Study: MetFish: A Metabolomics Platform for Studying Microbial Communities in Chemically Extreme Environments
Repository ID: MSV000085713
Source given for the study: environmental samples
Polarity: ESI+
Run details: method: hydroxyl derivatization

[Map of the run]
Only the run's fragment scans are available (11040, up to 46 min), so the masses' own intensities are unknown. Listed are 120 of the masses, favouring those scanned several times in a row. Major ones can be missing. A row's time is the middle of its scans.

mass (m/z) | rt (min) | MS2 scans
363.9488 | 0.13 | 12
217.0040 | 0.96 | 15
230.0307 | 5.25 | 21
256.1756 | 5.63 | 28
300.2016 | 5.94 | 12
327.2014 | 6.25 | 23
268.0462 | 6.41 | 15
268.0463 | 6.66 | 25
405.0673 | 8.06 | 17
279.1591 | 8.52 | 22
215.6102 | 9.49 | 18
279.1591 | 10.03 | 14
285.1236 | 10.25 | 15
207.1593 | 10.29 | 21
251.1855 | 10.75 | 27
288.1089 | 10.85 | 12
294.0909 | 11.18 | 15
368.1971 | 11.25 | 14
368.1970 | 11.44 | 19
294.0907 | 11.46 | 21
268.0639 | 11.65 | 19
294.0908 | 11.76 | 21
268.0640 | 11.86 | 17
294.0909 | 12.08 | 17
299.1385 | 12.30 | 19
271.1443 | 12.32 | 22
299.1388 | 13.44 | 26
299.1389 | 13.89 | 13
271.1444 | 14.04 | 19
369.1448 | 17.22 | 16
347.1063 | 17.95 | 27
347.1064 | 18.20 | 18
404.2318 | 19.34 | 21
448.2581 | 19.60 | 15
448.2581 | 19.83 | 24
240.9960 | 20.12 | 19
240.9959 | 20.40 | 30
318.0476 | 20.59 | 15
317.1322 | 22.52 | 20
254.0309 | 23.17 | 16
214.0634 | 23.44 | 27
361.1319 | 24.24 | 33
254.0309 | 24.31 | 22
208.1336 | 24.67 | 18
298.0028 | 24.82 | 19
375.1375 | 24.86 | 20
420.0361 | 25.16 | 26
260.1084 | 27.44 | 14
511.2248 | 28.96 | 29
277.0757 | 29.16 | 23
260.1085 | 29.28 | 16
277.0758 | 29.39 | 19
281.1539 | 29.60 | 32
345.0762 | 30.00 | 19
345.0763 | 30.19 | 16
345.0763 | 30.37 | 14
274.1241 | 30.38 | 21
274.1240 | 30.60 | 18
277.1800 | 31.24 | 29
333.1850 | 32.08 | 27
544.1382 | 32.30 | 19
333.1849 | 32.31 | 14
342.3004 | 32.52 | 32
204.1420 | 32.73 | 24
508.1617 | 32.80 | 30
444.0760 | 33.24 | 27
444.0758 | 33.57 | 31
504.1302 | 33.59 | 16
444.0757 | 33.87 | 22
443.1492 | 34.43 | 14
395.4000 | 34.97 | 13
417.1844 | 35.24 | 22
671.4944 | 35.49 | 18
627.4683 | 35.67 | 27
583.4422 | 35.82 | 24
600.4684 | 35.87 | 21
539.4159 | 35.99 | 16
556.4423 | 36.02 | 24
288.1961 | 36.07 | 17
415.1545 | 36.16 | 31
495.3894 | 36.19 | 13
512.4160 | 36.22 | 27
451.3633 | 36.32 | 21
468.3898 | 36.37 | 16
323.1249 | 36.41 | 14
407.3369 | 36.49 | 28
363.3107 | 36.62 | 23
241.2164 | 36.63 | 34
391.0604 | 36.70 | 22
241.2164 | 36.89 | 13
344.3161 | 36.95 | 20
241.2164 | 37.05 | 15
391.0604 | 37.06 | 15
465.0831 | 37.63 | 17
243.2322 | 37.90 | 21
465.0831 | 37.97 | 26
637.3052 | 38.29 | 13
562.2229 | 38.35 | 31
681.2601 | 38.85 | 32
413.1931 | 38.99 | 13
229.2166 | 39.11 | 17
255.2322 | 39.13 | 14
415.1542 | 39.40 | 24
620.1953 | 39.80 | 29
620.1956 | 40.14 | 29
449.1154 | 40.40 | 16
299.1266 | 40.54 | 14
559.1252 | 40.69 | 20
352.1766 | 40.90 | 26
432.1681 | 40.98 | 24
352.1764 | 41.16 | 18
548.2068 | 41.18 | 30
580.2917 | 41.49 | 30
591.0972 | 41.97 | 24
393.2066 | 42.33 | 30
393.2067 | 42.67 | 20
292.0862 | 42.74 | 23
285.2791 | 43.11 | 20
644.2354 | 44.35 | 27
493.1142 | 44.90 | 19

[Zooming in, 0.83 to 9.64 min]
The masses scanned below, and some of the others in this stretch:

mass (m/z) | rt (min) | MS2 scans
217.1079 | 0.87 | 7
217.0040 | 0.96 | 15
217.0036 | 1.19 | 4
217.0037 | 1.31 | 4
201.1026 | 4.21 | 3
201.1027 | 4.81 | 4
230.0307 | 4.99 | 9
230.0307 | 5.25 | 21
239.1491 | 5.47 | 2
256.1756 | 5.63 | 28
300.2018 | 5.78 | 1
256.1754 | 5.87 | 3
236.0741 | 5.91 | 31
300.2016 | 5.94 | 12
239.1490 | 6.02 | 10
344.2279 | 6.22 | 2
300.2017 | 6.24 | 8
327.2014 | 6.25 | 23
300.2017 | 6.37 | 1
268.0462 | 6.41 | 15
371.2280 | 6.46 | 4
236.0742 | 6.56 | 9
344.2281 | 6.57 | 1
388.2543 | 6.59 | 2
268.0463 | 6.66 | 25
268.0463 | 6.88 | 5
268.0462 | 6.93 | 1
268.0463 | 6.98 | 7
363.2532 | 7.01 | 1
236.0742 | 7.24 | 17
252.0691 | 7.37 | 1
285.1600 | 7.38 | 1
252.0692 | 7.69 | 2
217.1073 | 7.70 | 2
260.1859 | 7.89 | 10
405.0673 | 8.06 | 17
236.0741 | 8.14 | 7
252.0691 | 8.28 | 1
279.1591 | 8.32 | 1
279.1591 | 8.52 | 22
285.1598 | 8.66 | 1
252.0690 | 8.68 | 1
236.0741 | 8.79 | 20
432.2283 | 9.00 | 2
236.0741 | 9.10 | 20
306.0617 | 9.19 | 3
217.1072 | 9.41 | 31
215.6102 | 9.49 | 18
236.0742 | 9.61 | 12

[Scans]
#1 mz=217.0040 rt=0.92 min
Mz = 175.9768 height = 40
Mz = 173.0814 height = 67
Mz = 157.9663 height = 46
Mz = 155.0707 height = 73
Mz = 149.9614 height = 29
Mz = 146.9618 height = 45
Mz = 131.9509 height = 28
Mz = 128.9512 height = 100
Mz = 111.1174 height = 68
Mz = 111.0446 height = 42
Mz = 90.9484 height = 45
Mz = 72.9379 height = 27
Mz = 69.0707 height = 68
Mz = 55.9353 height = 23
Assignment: Likely inorganic or metal-containing ion. Estimated probability 0.80.

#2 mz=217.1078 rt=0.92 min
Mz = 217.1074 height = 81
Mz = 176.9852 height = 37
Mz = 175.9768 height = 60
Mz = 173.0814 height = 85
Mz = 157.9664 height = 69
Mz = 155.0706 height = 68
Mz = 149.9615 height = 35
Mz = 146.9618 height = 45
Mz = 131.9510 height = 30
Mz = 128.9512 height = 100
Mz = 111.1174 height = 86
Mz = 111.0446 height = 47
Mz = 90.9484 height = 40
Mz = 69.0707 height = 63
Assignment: Ion formula probably C10H17O5+. This scan alone may not settle the call. Some main peaks are unassigned, so the spectrum may be mixed.

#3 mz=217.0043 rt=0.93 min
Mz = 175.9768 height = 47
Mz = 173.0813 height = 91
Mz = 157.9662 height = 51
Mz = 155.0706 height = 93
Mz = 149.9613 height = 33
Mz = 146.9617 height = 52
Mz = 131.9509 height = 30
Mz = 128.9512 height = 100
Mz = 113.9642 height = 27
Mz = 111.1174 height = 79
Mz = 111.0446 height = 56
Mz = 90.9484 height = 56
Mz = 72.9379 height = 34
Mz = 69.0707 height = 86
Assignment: Likely inorganic or metal-containing ion. Estimated probability 0.80.

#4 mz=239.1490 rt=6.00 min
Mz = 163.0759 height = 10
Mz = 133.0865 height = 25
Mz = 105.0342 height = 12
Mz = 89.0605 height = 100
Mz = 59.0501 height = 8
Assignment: Tentatively pentaethylene glycol, OCCOCCOCCOCCOCCO (C10H22O6, [M+H]+). Estimated probability 0.65. Class: Organooxygen compounds.
Peak formulas, by exact mass:
59.0501 = C3H7O+ (C7H16O5 lost)
89.0605 = C4H9O2+ (C6H14O4 lost)
105.0342 = C7H5O+
133.0865 = C6H13O3+ (C4H10O3 lost)
Possible structures for C10H22O6 [M+H]+ (probability):
pentaethylene glycol, OCCOCCOCCOCCOCCO: 0.65
not listed: 0.35

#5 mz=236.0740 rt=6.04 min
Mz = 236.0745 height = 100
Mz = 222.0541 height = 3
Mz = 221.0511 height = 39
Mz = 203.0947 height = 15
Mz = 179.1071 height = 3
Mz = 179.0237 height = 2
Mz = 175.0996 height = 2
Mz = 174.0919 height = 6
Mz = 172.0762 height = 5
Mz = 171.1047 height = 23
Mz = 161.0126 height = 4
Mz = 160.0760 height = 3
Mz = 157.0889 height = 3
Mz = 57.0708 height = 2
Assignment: Tentatively 5-(dimethylamino)naphthalene-1-sulfinic acid, CN(C)c1cccc2c(S(=O)O)cccc12 (C12H13NO2S, [M+H]+). Estimated probability 0.54. Class: Naphthalenes.
Peak formulas, by exact mass:
57.0708 = C4H9+ (C8H5NO2S lost)
160.0760 = C10H10NO+ (C2H4OS lost)
172.0762 = C11H10NO+ (CH4OS lost)
174.0919 = C11H12NO+ (CH2OS lost)
236.0745 = precursor
Possible structures for C12H13NO2S [M+H]+ (probability):
5-(dimethylamino)naphthalene-1-sulfinic acid, CN(C)c1cccc2c(S(=O)O)cccc12: 0.54
not listed: 0.46

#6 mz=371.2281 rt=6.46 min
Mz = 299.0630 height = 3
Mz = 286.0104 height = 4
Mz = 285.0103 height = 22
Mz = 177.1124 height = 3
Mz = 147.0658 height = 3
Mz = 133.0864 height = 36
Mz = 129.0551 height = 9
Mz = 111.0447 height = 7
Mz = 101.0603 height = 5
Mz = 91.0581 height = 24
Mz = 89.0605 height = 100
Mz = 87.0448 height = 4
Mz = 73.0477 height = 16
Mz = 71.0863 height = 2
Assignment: [M+H]+ of C16H34O9, probably Octaethylene glycol, OCCOCCOCCOCCOCCOCCOCCOCCO. Estimated probability 0.87. Class: Organooxygen compounds.
Peak formulas, by exact mass:
89.0605 = C4H9O2+ (*CCOCCO)
101.0603 = C5H9O2+
111.0447 = C6H7O2+
129.0551 = C6H9O3+
133.0864 = C6H13O3+ (*CCOCCOCCO)
Possible structures for C16H34O9 [M+H]+ (probability):
Octaethylene glycol, OCCOCCOCCOCCOCCOCCOCCOCCO: 0.87
not listed: 0.13

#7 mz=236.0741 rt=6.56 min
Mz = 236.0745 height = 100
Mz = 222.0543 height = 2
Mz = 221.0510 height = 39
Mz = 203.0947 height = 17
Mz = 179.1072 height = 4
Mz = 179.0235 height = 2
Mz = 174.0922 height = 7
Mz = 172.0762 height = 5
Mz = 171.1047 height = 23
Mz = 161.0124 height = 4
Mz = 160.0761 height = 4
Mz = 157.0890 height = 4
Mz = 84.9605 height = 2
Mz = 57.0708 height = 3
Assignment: Tentatively 5-(dimethylamino)naphthalene-1-sulfinic acid, CN(C)c1cccc2c(S(=O)O)cccc12 (C12H13NO2S, [M+H]+). Estimated probability 0.53. Class: Naphthalenes.
Peak formulas, by exact mass:
57.0708 = C4H9+ (C8H5NO2S lost)
160.0761 = C10H10NO+ (C2H4OS lost)
172.0762 = C11H10NO+ (CH4OS lost)
174.0922 = C11H12NO+ (CH2OS lost)
236.0745 = precursor
Possible structures for C12H13NO2S [M+H]+ (probability):
5-(dimethylamino)naphthalene-1-sulfinic acid, CN(C)c1cccc2c(S(=O)O)cccc12: 0.53
not listed: 0.47

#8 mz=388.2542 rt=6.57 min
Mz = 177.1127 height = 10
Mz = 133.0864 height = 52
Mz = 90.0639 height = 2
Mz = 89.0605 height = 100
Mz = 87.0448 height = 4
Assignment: [M+NH4]+ of C16H34O9, probably Octaethylene glycol, OCCOCCOCCOCCOCCOCCOCCOCCO. Estimated probability 0.87. Class: Organooxygen compounds.
Peak formulas, by exact mass:
89.0605 = C4H9O2+ (*CCOCCO)
133.0864 = C6H13O3+ (*CCOCCOCCO)
177.1127 = C8H17O4+ (*CCOCCOCCOCCO)
Possible structures for C16H34O9 [M+NH4]+ (probability):
Octaethylene glycol, OCCOCCOCCOCCOCCOCCOCCOCCO: 0.87
not listed: 0.13

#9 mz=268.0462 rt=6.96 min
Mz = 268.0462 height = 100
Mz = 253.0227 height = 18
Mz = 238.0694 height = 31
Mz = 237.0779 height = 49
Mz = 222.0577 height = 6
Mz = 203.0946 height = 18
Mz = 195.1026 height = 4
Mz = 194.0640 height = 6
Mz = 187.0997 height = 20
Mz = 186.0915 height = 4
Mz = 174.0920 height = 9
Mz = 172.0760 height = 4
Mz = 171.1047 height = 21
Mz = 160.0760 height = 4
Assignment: Likely calcium adduct ion: CaC14H14NS+. Estimated probability 0.60.

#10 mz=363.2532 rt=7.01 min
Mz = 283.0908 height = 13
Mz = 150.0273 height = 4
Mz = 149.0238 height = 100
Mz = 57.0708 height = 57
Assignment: [M+H]+ of C22H34O4; a weak lead is Diheptyl phthalate, CCCCCCCOC(=O)c1ccccc1C(=O)OCCCCCCC or something close to it. Estimated probability 0.65. Class: Benzene and substituted derivatives.
Peak formulas, by exact mass:
57.0708 = C4H9+
149.0238 = C8H5O3+

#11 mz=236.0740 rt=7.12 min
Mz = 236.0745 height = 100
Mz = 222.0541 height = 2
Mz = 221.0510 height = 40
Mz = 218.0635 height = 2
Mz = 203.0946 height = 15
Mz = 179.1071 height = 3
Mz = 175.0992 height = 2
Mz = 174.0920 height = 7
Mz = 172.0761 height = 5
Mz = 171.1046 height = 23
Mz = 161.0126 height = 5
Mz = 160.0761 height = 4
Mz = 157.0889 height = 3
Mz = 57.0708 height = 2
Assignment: Tentatively 5-(dimethylamino)naphthalene-1-sulfinic acid, CN(C)c1cccc2c(S(=O)O)cccc12 (C12H13NO2S, [M+H]+). Estimated probability 0.54. Class: Naphthalenes.
Peak formulas, by exact mass:
57.0708 = C4H9+ (C8H5NO2S lost)
160.0761 = C10H10NO+ (C2H4OS lost)
172.0761 = C11H10NO+ (CH4OS lost)
174.0920 = C11H12NO+ (CH2OS lost)
218.0635 = C12H12NOS+ (H2O lost)
236.0745 = precursor
Possible structures for C12H13NO2S [M+H]+ (probability):
5-(dimethylamino)naphthalene-1-sulfinic acid, CN(C)c1cccc2c(S(=O)O)cccc12: 0.54
not listed: 0.46

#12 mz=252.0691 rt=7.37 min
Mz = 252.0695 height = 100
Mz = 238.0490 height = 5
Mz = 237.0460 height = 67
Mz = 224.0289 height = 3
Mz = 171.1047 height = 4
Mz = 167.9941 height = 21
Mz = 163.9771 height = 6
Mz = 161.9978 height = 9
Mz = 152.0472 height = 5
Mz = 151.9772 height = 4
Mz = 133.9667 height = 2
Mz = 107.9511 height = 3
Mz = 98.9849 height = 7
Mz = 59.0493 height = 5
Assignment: C12H14NO3S+; most likely C12H13NO3S as [M+H]+. No structure assigned. Estimated probability 0.93. Class: Naphthalenes. This scan alone may not settle the call.
Peak formulas, by exact mass:
59.0493 = C3H7O+ (C9H7NO2S lost)
252.0695 = precursor
Possible structures for C12H13NO3S [M+H]+ (probability):
Dansyl acid, CN(C)c1cccc2c(S(=O)(=O)O)cccc12: 0.41
5-(dimethylamino)-2-naphthalenesulfonic acid, CN(C)c1cccc2cc(S(=O)(=O)O)ccc12: 0.03
not listed: 0.56

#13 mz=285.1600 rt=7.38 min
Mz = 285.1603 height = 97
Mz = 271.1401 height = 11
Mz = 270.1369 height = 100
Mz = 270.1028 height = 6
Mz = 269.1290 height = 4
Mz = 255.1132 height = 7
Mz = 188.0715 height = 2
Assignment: C17H21N2O2+; most likely C17H20N2O2 as [M+H]+. No structure assigned. Estimated probability 0.74.
Peak formulas, by exact mass:
255.1132 = C15H15N2O2+ (C2H6 lost)
269.1290 = C16H17N2O2+ (CH4 lost)
285.1603 = precursor

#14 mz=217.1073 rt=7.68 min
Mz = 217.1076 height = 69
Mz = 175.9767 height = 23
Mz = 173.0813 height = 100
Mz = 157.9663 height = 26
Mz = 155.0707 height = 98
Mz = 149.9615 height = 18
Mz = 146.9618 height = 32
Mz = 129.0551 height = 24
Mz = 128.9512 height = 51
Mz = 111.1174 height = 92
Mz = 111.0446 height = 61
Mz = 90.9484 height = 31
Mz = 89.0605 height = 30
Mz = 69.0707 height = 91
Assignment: Tentatively Lactone G (AA-DEG), O=C1CCCCC(=O)OCCOCCO1 (C10H16O5, [M+H]+). Estimated probability 0.56.
Peak formulas, by exact mass:
69.0707 = C5H9+ (C5H8O5 lost)
89.0605 = C4H9O2+ (C6H8O3 lost)
111.0446 = C6H7O2+ (C4H10O3 lost)
111.1174 = C8H15+ (C2H2O5 lost)
129.0551 = C6H9O3+ (C4H8O2 lost)
155.0707 = C8H11O3+ (C2H6O2 lost)
173.0813 = C8H13O4+ (C2H4O lost)
217.1076 = precursor
Possible structures for C10H16O5 [M+H]+ (probability):
Lactone G (AA-DEG), O=C1CCCCC(=O)OCCOCCO1: 0.56
not listed: 0.44

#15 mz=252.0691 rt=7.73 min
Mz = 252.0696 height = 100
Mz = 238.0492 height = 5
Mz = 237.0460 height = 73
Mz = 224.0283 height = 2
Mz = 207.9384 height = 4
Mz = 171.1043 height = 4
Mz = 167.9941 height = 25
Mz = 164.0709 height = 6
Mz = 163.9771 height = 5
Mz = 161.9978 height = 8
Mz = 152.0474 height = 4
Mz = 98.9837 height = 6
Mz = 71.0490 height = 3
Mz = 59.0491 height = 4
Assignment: C12H14NO3S+; most likely C12H13NO3S as [M+H]+. No structure assigned. Estimated probability 0.92. Class: Naphthalenes. This scan alone may not settle the call.
Peak formulas, by exact mass:
59.0491 = C3H7O+ (C9H7NO2S lost)
71.0490 = C4H7O+ (C8H7NO2S lost)
164.0709 = C9H10NO2+ (C3H4OS lost)
252.0696 = precursor
Possible structures for C12H13NO3S [M+H]+ (probability):
Dansyl acid, CN(C)c1cccc2c(S(=O)(=O)O)cccc12: 0.41
5-(dimethylamino)-2-naphthalenesulfonic acid, CN(C)c1cccc2cc(S(=O)(=O)O)ccc12: 0.03
not listed: 0.56

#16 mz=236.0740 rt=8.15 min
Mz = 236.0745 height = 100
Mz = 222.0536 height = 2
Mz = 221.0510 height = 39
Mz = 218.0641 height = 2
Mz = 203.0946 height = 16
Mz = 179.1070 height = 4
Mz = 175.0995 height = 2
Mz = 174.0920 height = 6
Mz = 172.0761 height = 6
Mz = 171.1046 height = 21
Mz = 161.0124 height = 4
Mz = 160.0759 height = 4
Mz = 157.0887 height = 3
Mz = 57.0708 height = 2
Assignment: Tentatively 5-(dimethylamino)naphthalene-1-sulfinic acid, CN(C)c1cccc2c(S(=O)O)cccc12 (C12H13NO2S, [M+H]+). Estimated probability 0.53. Class: Naphthalenes.
Peak formulas, by exact mass:
57.0708 = C4H9+ (C8H5NO2S lost)
160.0759 = C10H10NO+ (C2H4OS lost)
172.0761 = C11H10NO+ (CH4OS lost)
174.0920 = C11H12NO+ (CH2OS lost)
218.0641 = C12H12NOS+ (H2O lost)
236.0745 = precursor
Possible structures for C12H13NO2S [M+H]+ (probability):
5-(dimethylamino)naphthalene-1-sulfinic acid, CN(C)c1cccc2c(S(=O)O)cccc12: 0.53
not listed: 0.47

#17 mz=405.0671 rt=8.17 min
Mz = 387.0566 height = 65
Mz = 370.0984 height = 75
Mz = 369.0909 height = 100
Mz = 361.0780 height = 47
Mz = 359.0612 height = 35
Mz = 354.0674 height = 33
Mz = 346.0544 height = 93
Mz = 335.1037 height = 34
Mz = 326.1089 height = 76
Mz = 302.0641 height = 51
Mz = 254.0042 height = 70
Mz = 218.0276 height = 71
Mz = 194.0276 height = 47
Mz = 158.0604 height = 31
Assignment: C19H18ClN2O4S+; most likely C19H17ClN2O4S as [M+H]+. No structure assigned. Estimated probability 0.91.
Peak formulas, by exact mass:
158.0604 = C10H8NO+
194.0276 = C9H8NO2S+
335.1037 = C19H15N2O4+
359.0612 = C18H16ClN2O2S+ (CH2O2 lost)
361.0780 = C18H18ClN2O2S+ (CO2 lost)
369.0909 = C19H17N2O4S+ (HCl lost)
387.0566 = C19H16ClN2O3S+ (H2O lost)

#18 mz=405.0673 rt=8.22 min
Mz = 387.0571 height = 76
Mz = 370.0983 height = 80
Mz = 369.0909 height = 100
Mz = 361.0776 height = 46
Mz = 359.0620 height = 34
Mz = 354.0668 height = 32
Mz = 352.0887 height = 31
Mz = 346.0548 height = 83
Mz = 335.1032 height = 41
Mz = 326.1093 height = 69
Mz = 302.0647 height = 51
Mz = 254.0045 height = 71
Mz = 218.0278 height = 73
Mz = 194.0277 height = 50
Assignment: C19H18ClN2O4S+; most likely C19H17ClN2O4S as [M+H]+. No structure assigned. Estimated probability 0.91.
Peak formulas, by exact mass:
194.0277 = C9H8NO2S+
335.1032 = C19H15N2O4+
359.0620 = C18H16ClN2O2S+ (CH2O2 lost)
361.0776 = C18H18ClN2O2S+ (CO2 lost)
369.0909 = C19H17N2O4S+ (HCl lost)
387.0571 = C19H16ClN2O3S+ (H2O lost)

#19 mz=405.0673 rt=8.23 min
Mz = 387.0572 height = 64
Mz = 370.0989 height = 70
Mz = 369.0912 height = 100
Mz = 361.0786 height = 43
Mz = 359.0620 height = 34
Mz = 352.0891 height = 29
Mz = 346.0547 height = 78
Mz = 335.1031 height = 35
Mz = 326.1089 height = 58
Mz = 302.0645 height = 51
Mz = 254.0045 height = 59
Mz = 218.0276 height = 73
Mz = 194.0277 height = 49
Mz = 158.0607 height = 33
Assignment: C19H18ClN2O4S+; most likely C19H17ClN2O4S as [M+H]+. No structure assigned. Estimated probability 0.91.
Peak formulas, by exact mass:
158.0607 = C10H8NO+
194.0277 = C9H8NO2S+
335.1031 = C19H15N2O4+
359.0620 = C18H16ClN2O2S+ (CH2O2 lost)
361.0786 = C18H18ClN2O2S+ (CO2 lost)
369.0912 = C19H17N2O4S+ (HCl lost)
387.0572 = C19H16ClN2O3S+ (H2O lost)

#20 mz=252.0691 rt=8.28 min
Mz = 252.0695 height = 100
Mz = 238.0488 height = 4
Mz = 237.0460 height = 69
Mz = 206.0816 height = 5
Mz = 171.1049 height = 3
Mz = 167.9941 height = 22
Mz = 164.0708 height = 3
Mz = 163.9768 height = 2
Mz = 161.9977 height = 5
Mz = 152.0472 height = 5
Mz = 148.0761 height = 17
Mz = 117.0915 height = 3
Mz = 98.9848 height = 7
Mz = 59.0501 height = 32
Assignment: C12H14NO3S+; most likely C12H13NO3S as [M+H]+. No structure assigned. Estimated probability 0.92. Class: Naphthalenes. This scan alone may not settle the call.
Peak formulas, by exact mass:
59.0501 = C3H7O+ (C9H7NO2S lost)
148.0761 = C9H10NO+ (C3H4O2S lost)
164.0708 = C9H10NO2+ (C3H4OS lost)
206.0816 = C11H12NO3+ (CH2S lost)
252.0695 = precursor
Possible structures for C12H13NO3S [M+H]+ (probability):
Dansyl acid, CN(C)c1cccc2c(S(=O)(=O)O)cccc12: 0.41
5-(dimethylamino)-2-naphthalenesulfonic acid, CN(C)c1cccc2cc(S(=O)(=O)O)ccc12: 0.03
not listed: 0.56

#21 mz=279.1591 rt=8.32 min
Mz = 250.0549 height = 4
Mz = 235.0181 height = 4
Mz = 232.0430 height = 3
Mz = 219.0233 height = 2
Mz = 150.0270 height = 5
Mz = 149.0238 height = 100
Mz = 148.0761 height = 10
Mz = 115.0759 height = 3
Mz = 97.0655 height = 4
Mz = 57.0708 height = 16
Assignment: C16H23O4+; most likely C16H22O4 as [M+H]+. No structure assigned. Estimated probability 0.97. Class: Benzene and substituted derivatives.
Peak formulas, by exact mass:
57.0708 = C4H9+
149.0238 = C8H5O3+ (C8H18O lost)

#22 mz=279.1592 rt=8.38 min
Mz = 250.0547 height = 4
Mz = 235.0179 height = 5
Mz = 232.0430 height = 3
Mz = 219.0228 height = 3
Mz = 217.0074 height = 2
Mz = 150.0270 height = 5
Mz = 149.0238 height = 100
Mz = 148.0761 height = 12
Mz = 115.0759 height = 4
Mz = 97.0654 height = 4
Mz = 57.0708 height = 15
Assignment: C16H23O4+; most likely C16H22O4 as [M+H]+. No structure assigned. Estimated probability 0.99. Class: Benzene and substituted derivatives.
Peak formulas, by exact mass:
57.0708 = C4H9+
149.0238 = C8H5O3+ (C8H18O lost)

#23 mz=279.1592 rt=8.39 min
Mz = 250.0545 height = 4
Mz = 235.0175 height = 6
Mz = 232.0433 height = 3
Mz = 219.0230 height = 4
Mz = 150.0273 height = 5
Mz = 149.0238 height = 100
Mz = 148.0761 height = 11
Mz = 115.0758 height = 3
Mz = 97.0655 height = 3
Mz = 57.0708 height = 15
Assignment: C16H23O4+; most likely C16H22O4 as [M+H]+. No structure assigned. Estimated probability 1.00. Class: Benzene and substituted derivatives.
Peak formulas, by exact mass:
57.0708 = C4H9+
149.0238 = C8H5O3+ (C8H18O lost)

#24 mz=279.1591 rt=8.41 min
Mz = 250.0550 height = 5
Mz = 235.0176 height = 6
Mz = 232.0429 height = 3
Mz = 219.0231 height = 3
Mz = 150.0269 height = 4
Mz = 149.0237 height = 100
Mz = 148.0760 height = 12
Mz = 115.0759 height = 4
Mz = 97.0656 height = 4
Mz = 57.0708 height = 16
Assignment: C16H23O4+; most likely C16H22O4 as [M+H]+. No structure assigned. Estimated probability 1.00. Class: Benzene and substituted derivatives.
Peak formulas, by exact mass:
57.0708 = C4H9+
149.0237 = C8H5O3+ (C8H18O lost)

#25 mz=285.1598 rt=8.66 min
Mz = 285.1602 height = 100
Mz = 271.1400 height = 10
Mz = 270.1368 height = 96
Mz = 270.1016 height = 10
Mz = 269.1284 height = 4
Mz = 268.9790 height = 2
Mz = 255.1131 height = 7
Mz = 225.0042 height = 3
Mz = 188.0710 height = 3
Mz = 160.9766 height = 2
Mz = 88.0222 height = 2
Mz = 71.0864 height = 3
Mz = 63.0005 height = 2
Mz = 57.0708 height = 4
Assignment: Ion formula probably C17H21N2O2+. Estimated probability 0.69.
Peak formulas, by exact mass:
57.0708 = C4H9+
255.1131 = C15H15N2O2+ (C2H6 lost)
285.1602 = precursor

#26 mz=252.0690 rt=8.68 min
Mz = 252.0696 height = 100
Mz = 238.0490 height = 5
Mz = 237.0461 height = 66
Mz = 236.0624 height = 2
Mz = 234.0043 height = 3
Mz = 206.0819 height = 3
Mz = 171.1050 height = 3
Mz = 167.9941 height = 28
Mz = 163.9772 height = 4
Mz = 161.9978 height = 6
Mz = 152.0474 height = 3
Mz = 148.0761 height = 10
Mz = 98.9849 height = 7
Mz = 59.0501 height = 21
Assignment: C12H14NO3S+; most likely C12H13NO3S as [M+H]+. No structure assigned. Estimated probability 0.92. Class: Naphthalenes. This scan alone may not settle the call.
Peak formulas, by exact mass:
59.0501 = C3H7O+ (C9H7NO2S lost)
148.0761 = C9H10NO+ (C3H4O2S lost)
206.0819 = C11H12NO3+ (CH2S lost)
252.0696 = precursor
Possible structures for C12H13NO3S [M+H]+ (probability):
Dansyl acid, CN(C)c1cccc2c(S(=O)(=O)O)cccc12: 0.41
5-(dimethylamino)-2-naphthalenesulfonic acid, CN(C)c1cccc2cc(S(=O)(=O)O)ccc12: 0.03
not listed: 0.56

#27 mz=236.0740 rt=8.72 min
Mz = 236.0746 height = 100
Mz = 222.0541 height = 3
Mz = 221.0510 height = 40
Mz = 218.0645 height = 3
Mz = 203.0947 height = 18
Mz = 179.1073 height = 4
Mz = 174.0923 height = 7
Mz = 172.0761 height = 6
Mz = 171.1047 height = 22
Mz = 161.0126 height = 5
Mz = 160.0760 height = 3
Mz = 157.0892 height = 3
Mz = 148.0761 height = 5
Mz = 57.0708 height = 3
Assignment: Tentatively 5-(dimethylamino)naphthalene-1-sulfinic acid, CN(C)c1cccc2c(S(=O)O)cccc12 (C12H13NO2S, [M+H]+). Estimated probability 0.53. Class: Naphthalenes.
Peak formulas, by exact mass:
57.0708 = C4H9+ (C8H5NO2S lost)
148.0761 = C9H10NO+ (C3H4OS lost)
160.0760 = C10H10NO+ (C2H4OS lost)
172.0761 = C11H10NO+ (CH4OS lost)
174.0923 = C11H12NO+ (CH2OS lost)
218.0645 = C12H12NOS+ (H2O lost)
236.0746 = precursor
Possible structures for C12H13NO2S [M+H]+ (probability):
5-(dimethylamino)naphthalene-1-sulfinic acid, CN(C)c1cccc2c(S(=O)O)cccc12: 0.53
not listed: 0.47

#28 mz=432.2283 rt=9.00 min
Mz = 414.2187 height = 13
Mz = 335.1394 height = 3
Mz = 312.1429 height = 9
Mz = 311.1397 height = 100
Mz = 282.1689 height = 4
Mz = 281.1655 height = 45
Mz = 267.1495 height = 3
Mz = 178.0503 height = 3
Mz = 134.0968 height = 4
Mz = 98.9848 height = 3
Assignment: Ion formula probably C26H30N3O3+. Estimated probability 0.65.
Peak formulas, by exact mass:
281.1655 = C18H21N2O+ (C8H9NO2 lost)
311.1397 = C18H19N2O3+ (C8H11N lost)
414.2187 = C26H28N3O2+ (H2O lost)

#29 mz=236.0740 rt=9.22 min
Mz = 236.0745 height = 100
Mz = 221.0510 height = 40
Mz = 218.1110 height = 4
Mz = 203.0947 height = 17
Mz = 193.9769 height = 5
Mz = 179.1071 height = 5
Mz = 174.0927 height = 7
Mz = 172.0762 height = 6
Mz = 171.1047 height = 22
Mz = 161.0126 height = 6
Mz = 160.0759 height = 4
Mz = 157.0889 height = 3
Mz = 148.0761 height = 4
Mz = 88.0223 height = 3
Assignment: Tentatively 5-(dimethylamino)naphthalene-1-sulfinic acid, CN(C)c1cccc2c(S(=O)O)cccc12 (C12H13NO2S, [M+H]+). Estimated probability 0.51. Class: Naphthalenes.
Peak formulas, by exact mass:
88.0223 = C3H6NS+ (C9H8O2 lost)
148.0761 = C9H10NO+ (C3H4OS lost)
160.0759 = C10H10NO+ (C2H4OS lost)
172.0762 = C11H10NO+ (CH4OS lost)
174.0927 = C11H12NO+ (CH2OS lost)
236.0745 = precursor
Possible structures for C12H13NO2S [M+H]+ (probability):
5-(dimethylamino)naphthalene-1-sulfinic acid, CN(C)c1cccc2c(S(=O)O)cccc12: 0.51
not listed: 0.49

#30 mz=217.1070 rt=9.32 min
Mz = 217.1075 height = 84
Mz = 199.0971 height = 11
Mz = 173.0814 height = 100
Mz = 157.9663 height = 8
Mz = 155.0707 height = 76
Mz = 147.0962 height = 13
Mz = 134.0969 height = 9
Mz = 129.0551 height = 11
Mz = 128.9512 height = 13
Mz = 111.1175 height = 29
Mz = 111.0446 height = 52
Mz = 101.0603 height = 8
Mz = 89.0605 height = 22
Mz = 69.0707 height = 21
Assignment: Tentatively Lactone G (AA-DEG), O=C1CCCCC(=O)OCCOCCO1 (C10H16O5, [M+H]+). Estimated probability 0.51.
Peak formulas, by exact mass:
69.0707 = C5H9+ (C5H8O5 lost)
89.0605 = C4H9O2+ (C6H8O3 lost)
101.0603 = C5H9O2+ (C5H8O3 lost)
111.0446 = C6H7O2+ (C4H10O3 lost)
111.1175 = C8H15+ (C2H2O5 lost)
129.0551 = C6H9O3+ (C4H8O2 lost)
155.0707 = C8H11O3+ (C2H6O2 lost)
173.0814 = C8H13O4+ (C2H4O lost)
199.0971 = C10H15O4+ (H2O lost)
217.1075 = precursor
Possible structures (probability):
Lactone G (AA-DEG), O=C1CCCCC(=O)OCCOCCO1 as [M+H]+: 0.51
bis(2-hydroxyethyl) hexanedioate, O=C(CCCCC(=O)OCCO)OCCO as [M+H-H2O]+: 0.07
6-[2-(2-hydroxyethoxy)ethoxy]-6-oxohexanoic acid, O=C(O)CCCCC(=O)OCCOCCO as [M+H-H2O]+: 0.06
not listed: 0.36

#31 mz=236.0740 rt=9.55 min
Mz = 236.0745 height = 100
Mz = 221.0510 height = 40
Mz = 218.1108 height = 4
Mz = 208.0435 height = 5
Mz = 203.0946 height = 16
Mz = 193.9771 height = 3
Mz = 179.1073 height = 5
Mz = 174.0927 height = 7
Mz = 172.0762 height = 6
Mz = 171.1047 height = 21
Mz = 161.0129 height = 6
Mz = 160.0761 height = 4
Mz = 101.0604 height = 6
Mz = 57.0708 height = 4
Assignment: Tentatively 5-(dimethylamino)naphthalene-1-sulfinic acid, CN(C)c1cccc2c(S(=O)O)cccc12 (C12H13NO2S, [M+H]+). Estimated probability 0.62. Class: Naphthalenes.
Peak formulas, by exact mass:
57.0708 = C4H9+ (C8H5NO2S lost)
101.0604 = C5H9O2+ (C7H5NS lost)
160.0761 = C10H10NO+ (C2H4OS lost)
172.0762 = C11H10NO+ (CH4OS lost)
174.0927 = C11H12NO+ (CH2OS lost)
208.0435 = C10H10NO2S+ (C2H4 lost)
236.0745 = precursor
Possible structures for C12H13NO2S [M+H]+ (probability):
5-(dimethylamino)naphthalene-1-sulfinic acid, CN(C)c1cccc2c(S(=O)O)cccc12: 0.62
not listed: 0.38

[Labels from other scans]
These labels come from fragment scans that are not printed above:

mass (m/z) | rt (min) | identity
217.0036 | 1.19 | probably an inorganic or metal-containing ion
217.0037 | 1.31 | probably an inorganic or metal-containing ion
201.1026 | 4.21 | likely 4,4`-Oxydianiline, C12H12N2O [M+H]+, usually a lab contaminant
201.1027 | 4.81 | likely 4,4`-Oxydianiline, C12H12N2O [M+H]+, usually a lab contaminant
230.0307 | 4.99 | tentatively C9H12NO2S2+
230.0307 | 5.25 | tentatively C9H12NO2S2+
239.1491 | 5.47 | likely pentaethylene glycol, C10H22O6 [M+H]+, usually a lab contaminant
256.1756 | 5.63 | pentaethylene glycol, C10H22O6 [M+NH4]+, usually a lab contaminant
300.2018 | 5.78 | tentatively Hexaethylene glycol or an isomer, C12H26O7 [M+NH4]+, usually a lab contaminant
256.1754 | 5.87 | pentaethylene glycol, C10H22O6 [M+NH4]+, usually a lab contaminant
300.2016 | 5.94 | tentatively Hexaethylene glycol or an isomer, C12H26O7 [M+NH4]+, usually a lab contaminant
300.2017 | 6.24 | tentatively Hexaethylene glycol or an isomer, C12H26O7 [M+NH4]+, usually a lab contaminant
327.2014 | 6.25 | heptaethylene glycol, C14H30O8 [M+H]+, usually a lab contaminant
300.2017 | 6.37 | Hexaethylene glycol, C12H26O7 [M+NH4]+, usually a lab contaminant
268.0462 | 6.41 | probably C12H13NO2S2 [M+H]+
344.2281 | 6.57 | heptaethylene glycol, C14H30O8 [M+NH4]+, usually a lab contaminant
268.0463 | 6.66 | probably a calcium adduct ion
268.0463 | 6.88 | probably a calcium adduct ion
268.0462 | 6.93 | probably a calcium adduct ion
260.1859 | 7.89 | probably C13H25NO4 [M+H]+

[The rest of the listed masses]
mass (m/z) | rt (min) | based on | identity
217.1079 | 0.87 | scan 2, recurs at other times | tentatively C10H17O5+ (the spectrum may be mixed) (perhaps background, or a peak's tail)
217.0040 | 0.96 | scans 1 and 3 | probably an inorganic or metal-containing ion
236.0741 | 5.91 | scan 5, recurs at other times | tentatively 5-(dimethylamino)naphthalene-1-sulfinic acid, C12H13NO2S [M+H]+ (perhaps background, or a peak's tail)
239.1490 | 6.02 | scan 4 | tentatively pentaethylene glycol, C10H22O6 [M+H]+, usually a lab contaminant
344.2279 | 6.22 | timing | probably [M+NH4]+ of the molecule that gives 327.2014 (heptaethylene glycol), usually a lab contaminant
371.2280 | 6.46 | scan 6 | likely Octaethylene glycol, C16H34O9 [M+H]+, usually a lab contaminant
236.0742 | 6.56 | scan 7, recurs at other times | tentatively 5-(dimethylamino)naphthalene-1-sulfinic acid, C12H13NO2S [M+H]+ (perhaps background, or a peak's tail)
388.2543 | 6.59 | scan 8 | likely Octaethylene glycol, C16H34O9 [M+NH4]+, usually a lab contaminant
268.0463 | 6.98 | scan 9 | probably a calcium adduct ion
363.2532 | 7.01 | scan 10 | tentatively Diheptyl phthalate or an isomer, C22H34O4 [M+H]+, usually a lab contaminant
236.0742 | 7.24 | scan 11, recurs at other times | tentatively 5-(dimethylamino)naphthalene-1-sulfinic acid, C12H13NO2S [M+H]+ (perhaps background, or a peak's tail)
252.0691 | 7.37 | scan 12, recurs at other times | probably C12H13NO3S [M+H]+ (perhaps background, or a peak's tail)
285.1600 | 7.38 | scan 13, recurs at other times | probably C17H20N2O2 [M+H]+ (perhaps background, or a peak's tail)
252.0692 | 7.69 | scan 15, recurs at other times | probably C12H13NO3S [M+H]+ (perhaps background, or a peak's tail)
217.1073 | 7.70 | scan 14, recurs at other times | tentatively Lactone G (AA-DEG), C10H16O5 [M+H]+, usually a lab contaminant (perhaps background, or a peak's tail)
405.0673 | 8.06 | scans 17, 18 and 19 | probably C19H17ClN2O4S [M+H]+
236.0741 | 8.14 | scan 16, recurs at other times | tentatively 5-(dimethylamino)naphthalene-1-sulfinic acid, C12H13NO2S [M+H]+ (perhaps background, or a peak's tail)
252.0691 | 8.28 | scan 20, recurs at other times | probably C12H13NO3S [M+H]+ (perhaps background, or a peak's tail)
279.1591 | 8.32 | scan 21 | probably C16H22O4 [M+H]+
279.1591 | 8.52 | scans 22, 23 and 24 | probably C16H22O4 [M+H]+
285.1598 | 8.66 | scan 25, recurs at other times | tentatively C17H21N2O2+ (perhaps background, or a peak's tail)
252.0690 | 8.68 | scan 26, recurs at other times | probably C12H13NO3S [M+H]+ (perhaps background, or a peak's tail)
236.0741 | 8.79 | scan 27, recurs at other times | tentatively 5-(dimethylamino)naphthalene-1-sulfinic acid, C12H13NO2S [M+H]+ (perhaps background, or a peak's tail)
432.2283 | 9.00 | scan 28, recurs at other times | tentatively C26H30N3O3+ (perhaps background, or a peak's tail)
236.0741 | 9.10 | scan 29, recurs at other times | tentatively 5-(dimethylamino)naphthalene-1-sulfinic acid, C12H13NO2S [M+H]+ (perhaps background, or a peak's tail)
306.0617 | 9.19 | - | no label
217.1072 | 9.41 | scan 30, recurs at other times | tentatively Lactone G (AA-DEG), C10H16O5 [M+H]+, usually a lab contaminant (perhaps background, or a peak's tail)
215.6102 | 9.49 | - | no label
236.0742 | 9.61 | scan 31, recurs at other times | tentatively 5-(dimethylamino)naphthalene-1-sulfinic acid, C12H13NO2S [M+H]+ (perhaps background, or a peak's tail)

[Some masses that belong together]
- At 6.25 min, 2 masses probably come from one molecule, heptaethylene glycol (C14H30O8), usually a lab contaminant: 327.2014 [M+H]+ and 344.2279 [M+NH4]+.